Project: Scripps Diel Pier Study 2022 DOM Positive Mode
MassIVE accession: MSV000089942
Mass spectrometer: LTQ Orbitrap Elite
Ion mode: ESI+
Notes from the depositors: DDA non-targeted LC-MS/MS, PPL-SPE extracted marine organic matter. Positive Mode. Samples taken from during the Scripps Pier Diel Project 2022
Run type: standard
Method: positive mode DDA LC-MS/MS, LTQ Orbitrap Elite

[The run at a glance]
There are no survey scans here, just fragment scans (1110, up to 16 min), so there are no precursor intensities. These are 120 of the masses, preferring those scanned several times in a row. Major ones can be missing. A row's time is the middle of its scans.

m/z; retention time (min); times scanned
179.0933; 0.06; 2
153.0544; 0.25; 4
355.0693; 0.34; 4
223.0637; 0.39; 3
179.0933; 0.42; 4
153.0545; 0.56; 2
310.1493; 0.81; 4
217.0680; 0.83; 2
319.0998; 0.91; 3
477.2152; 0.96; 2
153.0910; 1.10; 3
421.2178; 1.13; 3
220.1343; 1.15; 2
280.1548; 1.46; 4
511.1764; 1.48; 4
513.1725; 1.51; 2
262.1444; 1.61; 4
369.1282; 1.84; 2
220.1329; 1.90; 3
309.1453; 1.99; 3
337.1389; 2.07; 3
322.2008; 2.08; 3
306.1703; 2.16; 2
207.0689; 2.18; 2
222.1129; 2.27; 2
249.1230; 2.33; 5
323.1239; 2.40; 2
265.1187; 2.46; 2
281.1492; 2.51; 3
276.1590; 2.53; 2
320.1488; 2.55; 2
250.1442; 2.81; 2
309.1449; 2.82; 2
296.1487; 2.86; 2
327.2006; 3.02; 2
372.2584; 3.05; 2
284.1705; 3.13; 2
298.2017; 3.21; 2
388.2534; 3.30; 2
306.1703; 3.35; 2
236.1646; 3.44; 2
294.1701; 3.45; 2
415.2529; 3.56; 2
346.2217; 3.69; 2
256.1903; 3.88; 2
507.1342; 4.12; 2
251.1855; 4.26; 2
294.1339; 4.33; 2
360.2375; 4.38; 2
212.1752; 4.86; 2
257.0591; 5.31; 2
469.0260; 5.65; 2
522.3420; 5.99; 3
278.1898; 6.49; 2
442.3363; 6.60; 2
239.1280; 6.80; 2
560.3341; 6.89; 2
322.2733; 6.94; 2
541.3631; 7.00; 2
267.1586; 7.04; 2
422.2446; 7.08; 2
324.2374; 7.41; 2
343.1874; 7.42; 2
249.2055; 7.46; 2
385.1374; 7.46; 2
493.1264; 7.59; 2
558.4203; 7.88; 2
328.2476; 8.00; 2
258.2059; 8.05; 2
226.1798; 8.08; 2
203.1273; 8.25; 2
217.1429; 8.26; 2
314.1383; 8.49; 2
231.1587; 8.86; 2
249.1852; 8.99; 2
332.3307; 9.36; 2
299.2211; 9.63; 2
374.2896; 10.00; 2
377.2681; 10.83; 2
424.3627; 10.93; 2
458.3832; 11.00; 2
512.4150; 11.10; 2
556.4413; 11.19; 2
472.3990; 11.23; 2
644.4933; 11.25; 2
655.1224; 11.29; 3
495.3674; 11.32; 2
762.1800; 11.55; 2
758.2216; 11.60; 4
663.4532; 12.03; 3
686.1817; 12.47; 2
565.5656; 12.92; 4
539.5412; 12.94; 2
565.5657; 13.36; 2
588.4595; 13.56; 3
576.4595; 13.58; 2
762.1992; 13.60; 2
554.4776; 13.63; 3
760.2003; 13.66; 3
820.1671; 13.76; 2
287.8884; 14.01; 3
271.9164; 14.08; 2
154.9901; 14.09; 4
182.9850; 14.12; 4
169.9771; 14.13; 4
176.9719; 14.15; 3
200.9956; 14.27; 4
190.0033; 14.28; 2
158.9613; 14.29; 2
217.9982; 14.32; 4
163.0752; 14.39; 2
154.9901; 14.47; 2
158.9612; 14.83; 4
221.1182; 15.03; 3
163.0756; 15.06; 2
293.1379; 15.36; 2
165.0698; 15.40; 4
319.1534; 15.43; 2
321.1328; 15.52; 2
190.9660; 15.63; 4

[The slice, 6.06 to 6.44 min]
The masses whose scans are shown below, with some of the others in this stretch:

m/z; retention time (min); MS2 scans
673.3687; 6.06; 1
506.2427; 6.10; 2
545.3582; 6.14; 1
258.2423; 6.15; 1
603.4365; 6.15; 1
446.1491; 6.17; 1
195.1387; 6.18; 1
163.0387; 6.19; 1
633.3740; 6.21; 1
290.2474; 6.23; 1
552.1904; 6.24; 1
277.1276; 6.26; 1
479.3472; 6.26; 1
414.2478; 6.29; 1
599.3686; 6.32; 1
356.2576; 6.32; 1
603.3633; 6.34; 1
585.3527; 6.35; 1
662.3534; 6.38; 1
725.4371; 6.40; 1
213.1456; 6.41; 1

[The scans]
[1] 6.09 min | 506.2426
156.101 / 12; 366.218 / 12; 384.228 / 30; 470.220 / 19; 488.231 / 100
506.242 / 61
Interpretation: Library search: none. Formula: undetermined. Neutral losses: H2O to 488.231, 2 H2O to 470.220. Fragments with one fitting formula: 156.101 C8H14NO2+.

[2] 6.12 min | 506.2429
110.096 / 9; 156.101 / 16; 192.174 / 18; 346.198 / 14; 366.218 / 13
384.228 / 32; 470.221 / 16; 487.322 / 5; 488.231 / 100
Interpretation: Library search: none. Tentative formulas, best first: C23H42NO7P2+ 0.69. Top candidate: [M+H]+ of C23H41NO7P2. If C23H42NO7P2+: assigned ions: 488.231 C23H40NO6P2+, 470.221 C23H38NO5P2+, 384.228 C20H35NO4P+, 366.218 C20H33NO3P+, 192.174 C13H22N+, 156.101 C8H14NO2+, 110.096 C7H12N+. Neutral losses: H2O to 488.231, 2 H2O to 470.221.

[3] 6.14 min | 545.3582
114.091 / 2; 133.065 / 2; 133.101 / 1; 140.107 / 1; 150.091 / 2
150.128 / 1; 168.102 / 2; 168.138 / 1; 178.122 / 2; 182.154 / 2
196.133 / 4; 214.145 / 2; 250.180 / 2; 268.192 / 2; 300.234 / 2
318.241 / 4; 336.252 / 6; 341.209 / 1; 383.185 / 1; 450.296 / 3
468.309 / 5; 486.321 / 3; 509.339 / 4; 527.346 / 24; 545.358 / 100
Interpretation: Ion formula C31H49N2O6+; adduct and structure open.
Peak assignments: 545.358 C31H49N2O6+ (precursor); 527.346 C31H47N2O5+; 468.309 C29H42NO4+; 450.296 C26H42O6+•; 341.209 C22H29O3+; 336.252 C20H34NO3+; 318.241 C20H32NO2+; 196.133 C11H18NO2+; 178.122 C11H16NO+; 168.138 C10H18NO+; 168.102 C9H14NO2+; 150.128 C10H16N+; 150.091 C9H12NO+; 140.107 C8H14NO+; 133.101 C10H13+; 133.065 C9H9O+; 114.091 C6H12NO+

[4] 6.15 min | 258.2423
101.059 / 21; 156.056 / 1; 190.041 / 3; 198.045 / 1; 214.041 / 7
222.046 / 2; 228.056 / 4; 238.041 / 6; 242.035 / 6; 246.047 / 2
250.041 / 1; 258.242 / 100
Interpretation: Ion formula probably C15H32NO2+.

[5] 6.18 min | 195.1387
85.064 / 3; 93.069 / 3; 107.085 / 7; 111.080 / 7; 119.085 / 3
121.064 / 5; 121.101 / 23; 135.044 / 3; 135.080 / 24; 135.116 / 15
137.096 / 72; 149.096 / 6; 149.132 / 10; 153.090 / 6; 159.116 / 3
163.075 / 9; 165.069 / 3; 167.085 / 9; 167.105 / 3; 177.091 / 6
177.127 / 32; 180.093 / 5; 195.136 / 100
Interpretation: Ion formula C12H19O2+; adduct and structure open.
Peak assignments: 195.136 C12H19O2+ (precursor); 177.127 C12H17O+; 167.105 C10H15O2+; 159.116 C12H15+; 153.090 C9H13O2+; 149.132 C11H17+; 149.096 C10H13O+; 137.096 C9H13O+; 135.116 C10H15+; 135.080 C9H11O+; 121.101 C9H13+; 121.064 C8H9O+; 119.085 C9H11+; 111.080 C7H11O+; 107.085 C8H11+; 93.069 C7H9+; 85.064 C5H9O+

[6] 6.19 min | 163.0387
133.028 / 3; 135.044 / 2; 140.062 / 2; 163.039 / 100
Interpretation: Ion formula C9H7O3+; adduct and structure open.
Peak assignments: 163.039 C9H7O3+ (precursor); 135.044 C8H7O2+; 133.028 C8H5O2+
Structure candidates, most likely first: 3-hydroxy-4-methoxy-3H-2-benzofuran-1-one, COc1cccc2c1C(O)OC2=O as [M+H-H2O]+: 0.28; 7H-chromene-5,6-dione, O=C1CC=C2OC=CC=C2C1=O as [M+H]+: 0.07; other: 0.65

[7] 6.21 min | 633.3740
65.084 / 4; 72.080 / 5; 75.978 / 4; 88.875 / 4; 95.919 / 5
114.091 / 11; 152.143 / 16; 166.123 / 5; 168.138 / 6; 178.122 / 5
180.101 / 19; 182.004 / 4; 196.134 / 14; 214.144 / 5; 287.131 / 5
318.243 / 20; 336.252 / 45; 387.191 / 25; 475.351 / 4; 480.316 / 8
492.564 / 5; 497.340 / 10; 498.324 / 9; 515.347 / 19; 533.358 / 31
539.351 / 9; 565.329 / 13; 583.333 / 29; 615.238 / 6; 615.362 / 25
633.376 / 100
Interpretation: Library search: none. Formula: undetermined. Neutral losses: H2O to 615.362. Fragments with one fitting formula: 168.138 C10H18NO+, 152.143 C10H18N+, 114.091 C6H12NO+, 72.080 C4H10N+.

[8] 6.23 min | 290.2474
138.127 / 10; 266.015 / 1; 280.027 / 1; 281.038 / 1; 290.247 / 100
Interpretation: Ion formula C19H32NO+; adduct and structure open.
Peak assignments: 290.247 C19H32NO+ (precursor); 138.127 C9H16N+

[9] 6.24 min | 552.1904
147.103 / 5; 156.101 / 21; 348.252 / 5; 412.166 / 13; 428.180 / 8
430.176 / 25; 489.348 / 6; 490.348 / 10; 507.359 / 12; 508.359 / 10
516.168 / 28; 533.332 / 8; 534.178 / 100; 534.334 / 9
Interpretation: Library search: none. Tentative formulas, best first: C26H36NO8P2+ 0.45. Neutral losses: H2O to 534.178, 2 H2O to 516.168. Fragments with one fitting formula: 156.101 C8H14NO2+.

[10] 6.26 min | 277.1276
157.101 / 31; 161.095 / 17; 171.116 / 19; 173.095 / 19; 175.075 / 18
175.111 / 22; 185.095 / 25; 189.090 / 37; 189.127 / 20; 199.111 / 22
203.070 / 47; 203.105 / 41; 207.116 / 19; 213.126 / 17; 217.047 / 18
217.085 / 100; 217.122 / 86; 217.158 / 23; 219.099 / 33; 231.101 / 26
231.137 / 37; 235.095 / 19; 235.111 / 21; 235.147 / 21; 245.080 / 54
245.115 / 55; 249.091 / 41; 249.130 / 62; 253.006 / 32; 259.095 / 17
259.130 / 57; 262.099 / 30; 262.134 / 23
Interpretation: Ion formula probably C12H21O7+. This spectrum alone may not be enough to confirm it.

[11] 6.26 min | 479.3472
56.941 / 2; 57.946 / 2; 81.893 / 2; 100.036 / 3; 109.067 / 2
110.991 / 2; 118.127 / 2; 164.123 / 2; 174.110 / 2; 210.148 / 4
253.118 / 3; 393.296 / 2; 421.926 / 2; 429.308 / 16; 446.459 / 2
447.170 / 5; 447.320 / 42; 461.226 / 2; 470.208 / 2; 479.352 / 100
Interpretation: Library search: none. Tentative formulas, best first: C27H47N2O5+ 0.23. Neutral losses: CH4O to 447.320.

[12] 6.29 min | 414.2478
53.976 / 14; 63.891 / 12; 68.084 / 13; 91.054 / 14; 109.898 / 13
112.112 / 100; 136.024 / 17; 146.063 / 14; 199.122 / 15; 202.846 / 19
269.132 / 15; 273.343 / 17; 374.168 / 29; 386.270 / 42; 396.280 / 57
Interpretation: Ion formula probably C21H36NO7+. A better scan would help confirm this.

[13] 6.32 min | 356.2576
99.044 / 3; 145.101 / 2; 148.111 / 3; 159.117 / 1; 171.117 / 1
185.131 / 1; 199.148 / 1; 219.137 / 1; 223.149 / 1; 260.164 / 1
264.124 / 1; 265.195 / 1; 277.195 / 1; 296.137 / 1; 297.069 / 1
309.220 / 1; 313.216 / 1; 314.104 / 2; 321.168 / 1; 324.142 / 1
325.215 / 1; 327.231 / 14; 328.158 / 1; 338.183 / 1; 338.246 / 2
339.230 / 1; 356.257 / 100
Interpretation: Ion C23H34NO2+, likely [M+H]+ of C23H33NO2; structure open.
Peak assignments: 356.257 C23H34NO2+ (precursor); 339.230 C23H31O2+; 338.246 C23H32NO+; 327.231 C22H31O2+; 325.215 C22H29O2+; 313.216 C21H29O2+; 309.220 C22H29O+; 277.195 C21H25+; 265.195 C20H25+; 260.164 C16H22NO2+; 219.137 C14H19O2+; 199.148 C15H19+; 185.131 C14H17+; 171.117 C13H15+; 148.111 C10H14N+; 145.101 C11H13+; 99.044 C5H7O2+

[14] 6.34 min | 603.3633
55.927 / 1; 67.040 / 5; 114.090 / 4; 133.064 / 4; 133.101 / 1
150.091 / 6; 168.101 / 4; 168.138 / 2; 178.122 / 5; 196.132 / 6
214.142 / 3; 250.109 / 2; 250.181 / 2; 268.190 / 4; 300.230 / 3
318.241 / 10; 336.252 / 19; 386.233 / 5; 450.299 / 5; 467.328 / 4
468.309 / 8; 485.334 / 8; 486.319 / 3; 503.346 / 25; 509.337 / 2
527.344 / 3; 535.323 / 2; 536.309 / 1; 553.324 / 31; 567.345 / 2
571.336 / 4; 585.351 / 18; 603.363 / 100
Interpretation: Ion formula probably C33H51N2O8+.
Peak assignments: 603.363 C33H51N2O8+ (precursor); 585.351 C33H49N2O7+; 571.336 C32H47N2O7+; 553.324 C32H45N2O6+; 535.323 C30H47O8+; 527.344 C31H47N2O5+; 509.337 C31H45N2O4+; 503.346 C29H47N2O5+; 486.319 C29H44NO5+; 485.334 C29H45N2O4+; 468.309 C29H42NO4+; 450.299 C29H40NO3+; 336.252 C20H34NO3+; 318.241 C20H32NO2+; 300.230 C20H30NO+; 268.190 C15H26NO3+; 214.142 C11H20NO3+; 196.132 C11H18NO2+; 178.122 C11H16NO+; 168.138 C10H18NO+; 168.101 C9H14NO2+; 150.091 C9H12NO+; 133.101 C10H13+; 133.064 C9H9O+; 114.090 C6H12NO+

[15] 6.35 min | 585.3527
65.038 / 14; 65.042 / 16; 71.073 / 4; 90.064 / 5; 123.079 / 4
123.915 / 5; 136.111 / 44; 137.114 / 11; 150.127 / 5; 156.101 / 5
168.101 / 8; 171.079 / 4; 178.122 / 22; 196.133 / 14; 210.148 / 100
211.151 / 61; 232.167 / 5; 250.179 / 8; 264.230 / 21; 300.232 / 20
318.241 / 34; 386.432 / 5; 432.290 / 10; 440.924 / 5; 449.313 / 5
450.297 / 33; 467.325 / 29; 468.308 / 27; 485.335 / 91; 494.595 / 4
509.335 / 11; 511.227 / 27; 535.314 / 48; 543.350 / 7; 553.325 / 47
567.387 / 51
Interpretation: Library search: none. Formula: undetermined. Neutral losses: CH4O to 553.325. Fragments with one fitting formula: 136.111 C9H14N+, 65.038 C5H5+.

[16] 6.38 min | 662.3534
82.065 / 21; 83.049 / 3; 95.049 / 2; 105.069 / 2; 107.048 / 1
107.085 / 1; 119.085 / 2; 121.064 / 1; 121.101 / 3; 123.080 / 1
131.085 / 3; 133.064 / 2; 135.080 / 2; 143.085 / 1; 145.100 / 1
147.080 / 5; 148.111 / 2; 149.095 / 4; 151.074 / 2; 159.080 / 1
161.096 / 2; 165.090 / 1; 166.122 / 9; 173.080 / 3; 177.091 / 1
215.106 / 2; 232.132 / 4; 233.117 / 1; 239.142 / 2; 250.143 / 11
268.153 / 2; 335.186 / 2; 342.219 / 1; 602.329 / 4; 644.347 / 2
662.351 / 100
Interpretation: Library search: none. Tentative formulas, best first: C35H52NO11+ 0.36. Neutral losses: C2H4O2 to 602.329. Fragments with one fitting formula: 166.122 C10H16NO+, 149.095 C10H13O+, 148.111 C10H14N+, 145.100 C11H13+, 143.085 C11H11+, 135.080 C9H11O+, 131.085 C10H11+, 121.101 C9H13+, 119.085 C9H11+, 107.085 C8H11+, 107.048 C7H7O+, 105.069 C8H9+, 95.049 C6H7O+, 83.049 C5H7O+, 82.065 C5H8N+.

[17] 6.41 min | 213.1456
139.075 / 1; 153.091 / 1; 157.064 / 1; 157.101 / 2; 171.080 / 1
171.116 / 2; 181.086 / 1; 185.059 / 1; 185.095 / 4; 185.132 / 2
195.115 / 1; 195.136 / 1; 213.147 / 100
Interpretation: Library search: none. Formula: undetermined. Fragments with one fitting formula: 153.091 C9H13O2+.

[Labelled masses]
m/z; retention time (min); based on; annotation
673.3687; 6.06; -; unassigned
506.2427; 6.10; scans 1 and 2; unassigned
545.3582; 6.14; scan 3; C31H49N2O6+
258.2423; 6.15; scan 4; tentatively C15H32NO2+
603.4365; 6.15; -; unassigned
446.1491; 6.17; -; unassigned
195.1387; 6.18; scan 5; C12H19O2+
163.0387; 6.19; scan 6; C9H7O3+
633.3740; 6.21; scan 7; unassigned
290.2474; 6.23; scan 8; C19H32NO+
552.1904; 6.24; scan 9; unassigned
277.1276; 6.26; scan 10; tentatively C12H21O7+
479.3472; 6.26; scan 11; unassigned
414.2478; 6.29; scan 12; tentatively C21H36NO7+
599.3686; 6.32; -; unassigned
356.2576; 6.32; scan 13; probably C23H33NO2 [M+H]+
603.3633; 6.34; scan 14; tentatively C33H51N2O8+
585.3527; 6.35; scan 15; unassigned
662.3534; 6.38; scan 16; unassigned
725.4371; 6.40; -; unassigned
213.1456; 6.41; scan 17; unassigned